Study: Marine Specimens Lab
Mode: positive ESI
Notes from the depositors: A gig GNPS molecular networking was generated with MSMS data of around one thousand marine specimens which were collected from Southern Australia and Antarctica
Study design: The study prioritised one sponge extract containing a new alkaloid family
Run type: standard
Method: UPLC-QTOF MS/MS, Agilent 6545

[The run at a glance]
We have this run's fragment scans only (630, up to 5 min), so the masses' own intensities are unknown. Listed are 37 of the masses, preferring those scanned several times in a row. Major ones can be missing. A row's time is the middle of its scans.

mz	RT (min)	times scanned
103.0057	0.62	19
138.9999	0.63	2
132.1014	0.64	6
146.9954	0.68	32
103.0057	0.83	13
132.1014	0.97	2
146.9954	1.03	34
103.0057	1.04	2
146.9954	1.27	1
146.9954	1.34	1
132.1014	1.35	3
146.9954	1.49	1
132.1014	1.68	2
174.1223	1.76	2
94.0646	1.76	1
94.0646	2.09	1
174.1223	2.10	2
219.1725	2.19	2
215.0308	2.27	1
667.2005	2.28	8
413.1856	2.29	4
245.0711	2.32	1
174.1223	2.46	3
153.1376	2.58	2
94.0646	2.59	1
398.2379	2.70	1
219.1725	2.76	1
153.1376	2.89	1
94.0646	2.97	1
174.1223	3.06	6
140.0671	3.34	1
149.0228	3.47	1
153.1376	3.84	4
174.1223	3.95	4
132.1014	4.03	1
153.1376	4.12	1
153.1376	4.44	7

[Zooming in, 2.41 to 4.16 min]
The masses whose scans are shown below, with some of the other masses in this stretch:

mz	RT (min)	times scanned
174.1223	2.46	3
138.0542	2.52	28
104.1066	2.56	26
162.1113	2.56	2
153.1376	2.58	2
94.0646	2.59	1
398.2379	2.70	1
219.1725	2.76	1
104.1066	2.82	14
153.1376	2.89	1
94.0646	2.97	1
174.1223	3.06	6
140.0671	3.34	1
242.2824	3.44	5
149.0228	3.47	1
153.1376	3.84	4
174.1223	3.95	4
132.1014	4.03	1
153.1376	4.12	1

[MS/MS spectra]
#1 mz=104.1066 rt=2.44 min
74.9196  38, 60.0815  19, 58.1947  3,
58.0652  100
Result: The ion is C5H14NO+. (p = 1.00). Likely class: Organonitrogen compounds.
Peaks: 60.0815 C3H10N+ (C2H4O lost) | 58.0652 C3H8N+ (C2H6O lost)

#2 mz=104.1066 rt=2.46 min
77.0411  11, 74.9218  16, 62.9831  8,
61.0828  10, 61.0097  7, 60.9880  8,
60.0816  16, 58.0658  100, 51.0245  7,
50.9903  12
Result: The ion is C5H14NO+. A better scan would help confirm this. (p = 0.98).
Peaks: 60.0816 C3H10N+ (C2H4O lost) | 58.0658 C3H8N+ (C2H6O lost)

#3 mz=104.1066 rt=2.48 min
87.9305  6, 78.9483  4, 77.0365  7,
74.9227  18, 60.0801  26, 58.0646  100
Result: The ion is C5H14NO+. (p = 1.00). Likely class: Organonitrogen compounds.
Peaks: 60.0801 C3H10N+ (C2H4O lost) | 58.0646 C3H8N+ (C2H6O lost)

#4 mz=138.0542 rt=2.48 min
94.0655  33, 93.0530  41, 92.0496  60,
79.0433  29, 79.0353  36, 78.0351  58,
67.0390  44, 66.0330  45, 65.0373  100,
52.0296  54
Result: The ion is C7H8NO2+. (p = 1.00). Likely class: Pyridines and derivatives.
Peaks: 94.0655 C6H8N+ (CO2 lost) | 92.0496 C6H6N+ (CH2O2 lost) | 78.0351 C5H4N+ (C2H4O2 lost) | 66.0330 C4H4N+ (C3H4O2 lost) | 65.0373 C5H5+ (C2H3NO2 lost)

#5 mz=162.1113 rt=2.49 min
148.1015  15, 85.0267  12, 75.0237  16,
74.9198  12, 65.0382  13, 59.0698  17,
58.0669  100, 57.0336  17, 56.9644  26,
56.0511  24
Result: Ion formula probably C7H16NO3+. Some main peaks are unassigned, so the spectrum may be mixed.

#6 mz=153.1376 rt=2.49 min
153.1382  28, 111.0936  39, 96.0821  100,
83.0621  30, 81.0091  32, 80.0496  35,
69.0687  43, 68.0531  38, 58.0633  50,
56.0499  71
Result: The ion is C9H17N2+. Some main peaks are unassigned, so the spectrum may be mixed.

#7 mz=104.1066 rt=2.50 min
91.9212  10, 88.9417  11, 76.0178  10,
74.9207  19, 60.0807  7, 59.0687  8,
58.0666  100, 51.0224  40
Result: The ion is C5H14NO+. (p = 1.00). Likely class: Organonitrogen compounds.
Peaks: 60.0807 C3H10N+ (C2H4O lost) | 58.0666 C3H8N+ (C2H6O lost)

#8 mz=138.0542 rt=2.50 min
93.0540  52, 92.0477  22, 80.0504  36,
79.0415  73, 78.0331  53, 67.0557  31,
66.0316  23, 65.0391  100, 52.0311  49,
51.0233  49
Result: The ion is C7H8NO2+. (p = 1.00). Likely class: Pyridines and derivatives.
Peaks: 80.0504 C5H6N+ (C2H2O2 lost) | 78.0331 C5H4N+ (C2H4O2 lost) | 65.0391 C5H5+ (C2H3NO2 lost) | 51.0233 C4H3+ (C3H5NO2 lost)

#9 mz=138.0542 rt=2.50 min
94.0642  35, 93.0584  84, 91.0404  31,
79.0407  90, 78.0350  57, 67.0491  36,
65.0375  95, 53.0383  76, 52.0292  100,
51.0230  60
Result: The ion is C7H8NO2+. (p = 1.00). Likely class: Pyridines and derivatives.
Peaks: 78.0350 C5H4N+ (C2H4O2 lost) | 65.0375 C5H5+ (C2H3NO2 lost) | 53.0383 C4H5+ (C3H3NO2 lost) | 51.0230 C4H3+ (C3H5NO2 lost)

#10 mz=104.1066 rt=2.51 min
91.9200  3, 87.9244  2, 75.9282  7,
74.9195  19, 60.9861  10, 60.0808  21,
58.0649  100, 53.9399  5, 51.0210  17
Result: The ion is C5H14NO+. (p = 1.00). Likely class: Organonitrogen compounds.
Peaks: 60.0808 C3H10N+ (C2H4O lost) | 58.0649 C3H8N+ (C2H6O lost)

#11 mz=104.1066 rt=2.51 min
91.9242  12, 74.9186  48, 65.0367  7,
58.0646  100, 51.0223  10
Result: Ion formula probably C5H14NO+. (p = 0.90).
Peaks: 58.0646 C3H8N+ (C2H6O lost)

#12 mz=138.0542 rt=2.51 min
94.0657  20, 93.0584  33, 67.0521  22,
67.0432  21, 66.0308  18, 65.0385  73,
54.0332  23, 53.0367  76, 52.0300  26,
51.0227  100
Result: The ion is C7H8NO2+. A better scan would help confirm this. (p = 0.98).
Peaks: 94.0657 C6H8N+ (CO2 lost) | 65.0385 C5H5+ (C2H3NO2 lost) | 54.0332 C3H4N+ (C4H4O2 lost) | 51.0227 C4H3+ (C3H5NO2 lost)

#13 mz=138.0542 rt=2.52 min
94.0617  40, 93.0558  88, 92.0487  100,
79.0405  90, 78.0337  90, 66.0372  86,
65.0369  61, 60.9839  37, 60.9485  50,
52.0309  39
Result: Tentatively Trigonelline, C[n+]1cccc(C(=O)[O-])c1 (C7H8NO2, [M]+). (p = 0.54). Likely class: Pyridines and derivatives. A better scan would help confirm this.
Peaks: 92.0487 C6H6N+ (CH2O2 lost) | 78.0337 C5H4N+ (C2H4O2 lost)
Ranked candidates: 0.54 Trigonelline, C[n+]1cccc(C(=O)[O-])c1 as [M]+ | 0.10 Homarine, C[n+]1ccccc1C(=O)[O-] as [M+H]+ | 0.36 something else

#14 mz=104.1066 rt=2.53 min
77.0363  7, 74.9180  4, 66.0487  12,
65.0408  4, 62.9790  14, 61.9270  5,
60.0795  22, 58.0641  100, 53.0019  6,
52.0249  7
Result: The ion is C5H14NO+. (p = 1.00). Likely class: Organonitrogen compounds.
Peaks: 60.0795 C3H10N+ (C2H4O lost) | 58.0641 C3H8N+ (C2H6O lost)

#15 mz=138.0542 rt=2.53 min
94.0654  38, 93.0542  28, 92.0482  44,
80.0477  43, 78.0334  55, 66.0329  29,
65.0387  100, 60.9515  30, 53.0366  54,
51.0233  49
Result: The ion is C7H8NO2+. (p = 1.00). Likely class: Pyridines and derivatives.
Peaks: 94.0654 C6H8N+ (CO2 lost) | 92.0482 C6H6N+ (CH2O2 lost) | 78.0334 C5H4N+ (C2H4O2 lost) | 66.0329 C4H4N+ (C3H4O2 lost) | 65.0387 C5H5+ (C2H3NO2 lost) | 51.0233 C4H3+ (C3H5NO2 lost)

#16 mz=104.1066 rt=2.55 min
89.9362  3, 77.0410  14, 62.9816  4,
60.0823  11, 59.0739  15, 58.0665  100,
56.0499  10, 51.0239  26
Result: The ion is C5H14NO+. (p = 1.00). Likely class: Organonitrogen compounds.
Peaks: 58.0665 C3H8N+ (C2H6O lost) | 56.0499 C3H6N+

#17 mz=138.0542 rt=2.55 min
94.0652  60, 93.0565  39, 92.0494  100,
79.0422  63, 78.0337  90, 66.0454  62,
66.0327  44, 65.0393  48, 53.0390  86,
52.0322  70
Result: The ion is C7H8NO2+. (p = 1.00). Likely class: Pyridines and derivatives.
Peaks: 94.0652 C6H8N+ (CO2 lost) | 92.0494 C6H6N+ (CH2O2 lost) | 78.0337 C5H4N+ (C2H4O2 lost) | 66.0327 C4H4N+ (C3H4O2 lost) | 65.0393 C5H5+ (C2H3NO2 lost) | 53.0390 C4H5+ (C3H3NO2 lost)

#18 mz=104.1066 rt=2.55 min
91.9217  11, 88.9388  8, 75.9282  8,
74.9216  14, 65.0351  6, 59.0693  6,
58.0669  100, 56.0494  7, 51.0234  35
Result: The ion is C5H14NO+. A better scan would help confirm this. Some main peaks are unassigned, so the spectrum may be mixed.

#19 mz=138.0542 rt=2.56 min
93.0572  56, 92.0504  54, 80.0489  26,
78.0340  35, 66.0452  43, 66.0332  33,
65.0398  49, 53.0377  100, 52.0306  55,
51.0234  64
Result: The ion is C7H8NO2+. (p = 1.00). Likely class: Pyridines and derivatives.
Peaks: 92.0504 C6H6N+ (CH2O2 lost) | 80.0489 C5H6N+ (C2H2O2 lost) | 78.0340 C5H4N+ (C2H4O2 lost) | 66.0332 C4H4N+ (C3H4O2 lost) | 65.0398 C5H5+ (C2H3NO2 lost) | 53.0377 C4H5+ (C3H3NO2 lost) | 51.0234 C4H3+ (C3H5NO2 lost)

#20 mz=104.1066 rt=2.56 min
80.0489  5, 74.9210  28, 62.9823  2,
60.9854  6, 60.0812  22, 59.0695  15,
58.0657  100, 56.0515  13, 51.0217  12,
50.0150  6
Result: The ion is C5H14NO+. (p = 1.00). Likely class: Organonitrogen compounds.
Peaks: 60.0812 C3H10N+ (C2H4O lost) | 58.0657 C3H8N+ (C2H6O lost)

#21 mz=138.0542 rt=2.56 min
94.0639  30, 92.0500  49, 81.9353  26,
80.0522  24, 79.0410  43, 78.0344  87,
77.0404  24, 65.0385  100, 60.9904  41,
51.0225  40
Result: The ion is C7H8NO2+. (p = 1.00). Likely class: Pyridines and derivatives.
Peaks: 94.0639 C6H8N+ (CO2 lost) | 92.0500 C6H6N+ (CH2O2 lost) | 78.0344 C5H4N+ (C2H4O2 lost) | 65.0385 C5H5+ (C2H3NO2 lost) | 51.0225 C4H3+ (C3H5NO2 lost)

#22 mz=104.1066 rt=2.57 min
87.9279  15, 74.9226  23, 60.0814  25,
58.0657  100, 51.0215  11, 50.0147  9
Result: The ion is C5H14NO+. (p = 1.00).
Peaks: 60.0814 C3H10N+ (C2H4O lost) | 58.0657 C3H8N+ (C2H6O lost)

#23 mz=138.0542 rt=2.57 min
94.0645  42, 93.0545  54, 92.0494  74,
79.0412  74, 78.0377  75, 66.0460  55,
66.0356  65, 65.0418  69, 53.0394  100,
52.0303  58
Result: The ion is C7H8NO2+. (p = 1.00).
Peaks: 94.0645 C6H8N+ (CO2 lost) | 92.0494 C6H6N+ (CH2O2 lost) | 53.0394 C4H5+ (C3H3NO2 lost)

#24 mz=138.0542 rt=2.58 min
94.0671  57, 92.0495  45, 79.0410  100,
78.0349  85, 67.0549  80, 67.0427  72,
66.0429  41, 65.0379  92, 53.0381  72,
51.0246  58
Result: The ion is C7H8NO2+. (p = 1.00). Likely class: Pyridines and derivatives.
Peaks: 92.0495 C6H6N+ (CH2O2 lost) | 78.0349 C5H4N+ (C2H4O2 lost) | 67.0549 C5H7+ (C2HNO2 lost) | 65.0379 C5H5+ (C2H3NO2 lost) | 53.0381 C4H5+ (C3H3NO2 lost)

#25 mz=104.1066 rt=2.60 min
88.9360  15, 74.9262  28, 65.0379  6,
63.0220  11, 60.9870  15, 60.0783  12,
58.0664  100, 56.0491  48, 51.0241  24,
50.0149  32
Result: The ion is C5H14NO+. (p = 1.00). Likely class: Organonitrogen compounds.
Peaks: 58.0664 C3H8N+ (C2H6O lost) | 56.0491 C3H6N+

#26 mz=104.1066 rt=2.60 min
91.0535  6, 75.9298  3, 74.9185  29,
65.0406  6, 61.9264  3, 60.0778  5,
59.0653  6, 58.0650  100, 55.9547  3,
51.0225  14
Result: The ion is C5H14NO+. (p = 0.98). Likely class: Organonitrogen compounds. A better scan would help confirm this.
Peaks: 58.0650 C3H8N+ (C2H6O lost)

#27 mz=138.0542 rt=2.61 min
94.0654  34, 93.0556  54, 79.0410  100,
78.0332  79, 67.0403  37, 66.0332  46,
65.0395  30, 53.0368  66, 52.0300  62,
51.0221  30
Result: The ion is C7H8NO2+. (p = 1.00). Likely class: Pyridines and derivatives.
Peaks: 94.0654 C6H8N+ (CO2 lost) | 78.0332 C5H4N+ (C2H4O2 lost) | 66.0332 C4H4N+ (C3H4O2 lost) | 65.0395 C5H5+ (C2H3NO2 lost) | 51.0221 C4H3+ (C3H5NO2 lost)

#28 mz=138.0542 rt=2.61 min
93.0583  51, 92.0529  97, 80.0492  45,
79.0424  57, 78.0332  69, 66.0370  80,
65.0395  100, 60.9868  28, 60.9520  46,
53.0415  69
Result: The ion is C7H8NO2+. A better scan would help confirm this. Some main peaks are unassigned, so the spectrum may be mixed.

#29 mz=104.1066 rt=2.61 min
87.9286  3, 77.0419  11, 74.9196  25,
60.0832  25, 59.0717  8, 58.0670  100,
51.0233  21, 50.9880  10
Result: The ion is C5H14NO+. A better scan would help confirm this. Some main peaks are unassigned, so the spectrum may be mixed.

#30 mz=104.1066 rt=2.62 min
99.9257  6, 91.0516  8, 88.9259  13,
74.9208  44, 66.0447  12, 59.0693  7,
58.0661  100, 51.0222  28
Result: The ion is C5H14NO+. (p = 0.98). Likely class: Organonitrogen compounds. A better scan would help confirm this.
Peaks: 58.0661 C3H8N+ (C2H6O lost)

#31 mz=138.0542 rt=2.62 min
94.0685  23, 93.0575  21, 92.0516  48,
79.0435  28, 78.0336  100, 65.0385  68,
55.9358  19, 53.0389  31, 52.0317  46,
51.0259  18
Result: The ion is C7H8NO2+. (p = 1.00). Likely class: Pyridines and derivatives.
Peaks: 78.0336 C5H4N+ (C2H4O2 lost) | 65.0385 C5H5+ (C2H3NO2 lost) | 53.0389 C4H5+ (C3H3NO2 lost)

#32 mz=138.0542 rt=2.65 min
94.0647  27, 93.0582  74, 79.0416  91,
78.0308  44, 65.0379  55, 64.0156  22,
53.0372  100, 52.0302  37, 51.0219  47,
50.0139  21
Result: The ion is C7H8NO2+. (p = 1.00). Likely class: Pyridines and derivatives.
Peaks: 94.0647 C6H8N+ (CO2 lost) | 65.0379 C5H5+ (C2H3NO2 lost) | 53.0372 C4H5+ (C3H3NO2 lost) | 51.0219 C4H3+ (C3H5NO2 lost)

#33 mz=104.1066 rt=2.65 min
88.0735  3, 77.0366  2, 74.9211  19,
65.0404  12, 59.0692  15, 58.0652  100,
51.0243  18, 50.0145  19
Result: The ion is C5H14NO+. (p = 1.00). Likely class: Organonitrogen compounds.
Peaks: 58.0652 C3H8N+ (C2H6O lost)

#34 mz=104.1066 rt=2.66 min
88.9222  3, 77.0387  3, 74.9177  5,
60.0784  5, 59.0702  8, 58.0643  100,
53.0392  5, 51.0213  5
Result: The ion is C5H14NO+. (p = 1.00). Likely class: Organonitrogen compounds.
Peaks: 58.0643 C3H8N+ (C2H6O lost) | 53.0392 C4H5+

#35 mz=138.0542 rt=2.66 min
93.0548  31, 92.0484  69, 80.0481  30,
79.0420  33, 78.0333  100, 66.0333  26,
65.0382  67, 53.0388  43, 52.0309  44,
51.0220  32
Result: The ion is C7H8NO2+. (p = 1.00). Likely class: Pyridines and derivatives.
Peaks: 92.0484 C6H6N+ (CH2O2 lost) | 80.0481 C5H6N+ (C2H2O2 lost) | 78.0333 C5H4N+ (C2H4O2 lost) | 66.0333 C4H4N+ (C3H4O2 lost) | 65.0382 C5H5+ (C2H3NO2 lost) | 53.0388 C4H5+ (C3H3NO2 lost) | 51.0220 C4H3+ (C3H5NO2 lost)

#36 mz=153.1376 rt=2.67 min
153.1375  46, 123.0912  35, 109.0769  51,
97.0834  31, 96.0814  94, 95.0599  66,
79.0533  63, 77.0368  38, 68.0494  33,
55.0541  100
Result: The ion is C9H17N2+. (p = 0.99).
Peaks: 153.1375 C9H17N2+ precursor | 123.0912 C7H11N2+ (C2H6 lost) | 109.0769 C6H9N2+ (C3H8 lost) | 96.0814 C6H10N+ (C3H7N lost) | 95.0599 C5H7N2+ (C4H10 lost) | 79.0533 C6H7+ (C3H10N2 lost) | 68.0494 C4H6N+ (C5H11N lost) | 55.0541 C4H7+ (C5H10N2 lost)

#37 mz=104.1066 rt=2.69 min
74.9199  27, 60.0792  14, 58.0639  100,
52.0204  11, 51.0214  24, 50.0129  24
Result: The ion is C5H14NO+. (p = 1.00). Likely class: Organonitrogen compounds.
Peaks: 60.0792 C3H10N+ (C2H4O lost) | 58.0639 C3H8N+ (C2H6O lost)

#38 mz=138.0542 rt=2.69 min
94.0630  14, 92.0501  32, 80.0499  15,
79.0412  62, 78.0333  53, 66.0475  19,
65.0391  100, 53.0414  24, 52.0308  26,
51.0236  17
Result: The ion is C7H8NO2+. (p = 1.00). Likely class: Pyridines and derivatives.
Peaks: 92.0501 C6H6N+ (CH2O2 lost) | 80.0499 C5H6N+ (C2H2O2 lost) | 78.0333 C5H4N+ (C2H4O2 lost) | 65.0391 C5H5+ (C2H3NO2 lost) | 51.0236 C4H3+ (C3H5NO2 lost)

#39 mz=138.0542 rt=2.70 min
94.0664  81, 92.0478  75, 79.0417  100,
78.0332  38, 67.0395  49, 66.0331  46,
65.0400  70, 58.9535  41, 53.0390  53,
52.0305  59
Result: The ion is C7H8NO2+. (p = 1.00). Likely class: Pyridines and derivatives.
Peaks: 94.0664 C6H8N+ (CO2 lost) | 78.0332 C5H4N+ (C2H4O2 lost) | 66.0331 C4H4N+ (C3H4O2 lost) | 53.0390 C4H5+ (C3H3NO2 lost)

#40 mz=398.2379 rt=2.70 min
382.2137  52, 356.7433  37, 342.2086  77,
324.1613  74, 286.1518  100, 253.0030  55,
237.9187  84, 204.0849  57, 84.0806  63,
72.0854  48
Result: Ion formula probably C21H33N3NaO3+. This ion alone may not settle the call.

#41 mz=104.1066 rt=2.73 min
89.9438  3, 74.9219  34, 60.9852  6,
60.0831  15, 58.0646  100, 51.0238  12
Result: The ion is C5H14NO+. (p = 1.00). Likely class: Organonitrogen compounds.
Peaks: 58.0646 C3H8N+ (C2H6O lost)

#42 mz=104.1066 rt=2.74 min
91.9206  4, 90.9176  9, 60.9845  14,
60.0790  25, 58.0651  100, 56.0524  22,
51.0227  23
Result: The ion is C5H14NO+. (p = 1.00). Likely class: Organonitrogen compounds.
Peaks: 58.0651 C3H8N+ (C2H6O lost)

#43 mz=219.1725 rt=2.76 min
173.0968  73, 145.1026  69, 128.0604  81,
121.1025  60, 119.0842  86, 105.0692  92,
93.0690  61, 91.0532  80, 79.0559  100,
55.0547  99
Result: Ion formula probably C15H23O+.

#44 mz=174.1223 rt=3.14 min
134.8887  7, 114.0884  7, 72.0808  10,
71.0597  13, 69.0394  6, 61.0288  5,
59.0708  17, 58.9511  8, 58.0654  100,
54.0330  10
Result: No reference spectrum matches. No confident formula. Small ions: 72.0808 C4H10N+, 71.0597 C3H7N2+, 61.0288 C2H5O2+, 58.0654 C3H8N+, 54.0330 C3H4N+.

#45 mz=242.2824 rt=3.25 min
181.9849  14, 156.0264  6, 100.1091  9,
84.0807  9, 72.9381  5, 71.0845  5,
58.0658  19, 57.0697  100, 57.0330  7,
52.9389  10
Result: The ion is C16H36N+. (p = 0.96). Likely class: Organonitrogen compounds. A better scan would help confirm this.
Peaks: 71.0845 C5H11+ | 58.0658 C3H8N+ | 57.0697 C4H9+

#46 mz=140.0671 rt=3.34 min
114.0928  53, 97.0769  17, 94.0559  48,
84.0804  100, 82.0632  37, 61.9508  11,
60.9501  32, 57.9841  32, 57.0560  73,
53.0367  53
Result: Ion C5H11NNaO2+, likely [M+Na]+ of C5H11NO2; structure open. This ion alone may not settle the call. (p = 0.77).
Peaks: 82.0632 C3H9NNa+ (C2H2O2 lost)

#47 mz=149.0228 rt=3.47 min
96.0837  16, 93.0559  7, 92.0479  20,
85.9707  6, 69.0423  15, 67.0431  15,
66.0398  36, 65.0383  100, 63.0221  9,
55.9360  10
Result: Ion formula probably C8H5O3+. Some main peaks are unassigned, so the spectrum may be mixed.

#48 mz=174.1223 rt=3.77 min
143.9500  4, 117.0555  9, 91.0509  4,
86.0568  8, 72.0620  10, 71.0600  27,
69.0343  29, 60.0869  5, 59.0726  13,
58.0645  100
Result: Ion formula probably C7H16N3O2+. (p = 0.83).
Peaks: 91.0509 C2H7N2O2+ (C5H9N lost) | 71.0600 C3H7N2+ | 69.0343 C4H5O+ | 58.0645 C3H8N+

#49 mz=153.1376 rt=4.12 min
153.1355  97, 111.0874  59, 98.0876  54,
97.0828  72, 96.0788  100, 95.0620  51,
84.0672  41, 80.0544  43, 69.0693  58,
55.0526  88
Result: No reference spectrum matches. No confident formula. Small ions: 69.0693 C5H9+.

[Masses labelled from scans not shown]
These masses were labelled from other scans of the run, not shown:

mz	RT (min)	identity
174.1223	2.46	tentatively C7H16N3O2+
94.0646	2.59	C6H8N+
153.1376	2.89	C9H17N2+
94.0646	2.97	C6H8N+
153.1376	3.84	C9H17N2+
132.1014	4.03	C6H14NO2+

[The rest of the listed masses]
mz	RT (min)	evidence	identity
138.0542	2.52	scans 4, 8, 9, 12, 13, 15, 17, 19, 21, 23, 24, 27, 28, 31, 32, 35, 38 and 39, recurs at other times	tentatively Trigonelline, C7H8NO2 [M]+ (perhaps background, or a peak's tail)
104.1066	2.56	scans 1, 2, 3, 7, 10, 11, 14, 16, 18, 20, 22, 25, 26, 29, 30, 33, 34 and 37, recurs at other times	C5H14NO+ (perhaps background, or a peak's tail)
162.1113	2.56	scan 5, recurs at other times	tentatively C7H16NO3+ (the spectrum may be mixed) (perhaps background, or a peak's tail)
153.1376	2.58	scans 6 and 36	probably C9H17N2+ (the spectrum may be mixed)
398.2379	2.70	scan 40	tentatively C21H33N3NaO3+
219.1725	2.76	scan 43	tentatively C15H23O+
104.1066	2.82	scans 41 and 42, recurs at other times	C5H14NO+ (perhaps background, or a peak's tail)
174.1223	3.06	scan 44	unlabelled
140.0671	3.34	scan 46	probably C5H11NO2 [M+Na]+
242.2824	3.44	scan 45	probably C16H36N+
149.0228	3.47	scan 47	tentatively C8H5O3+ (the spectrum may be mixed)
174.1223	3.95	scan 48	tentatively C7H16N3O2+
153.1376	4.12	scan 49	unlabelled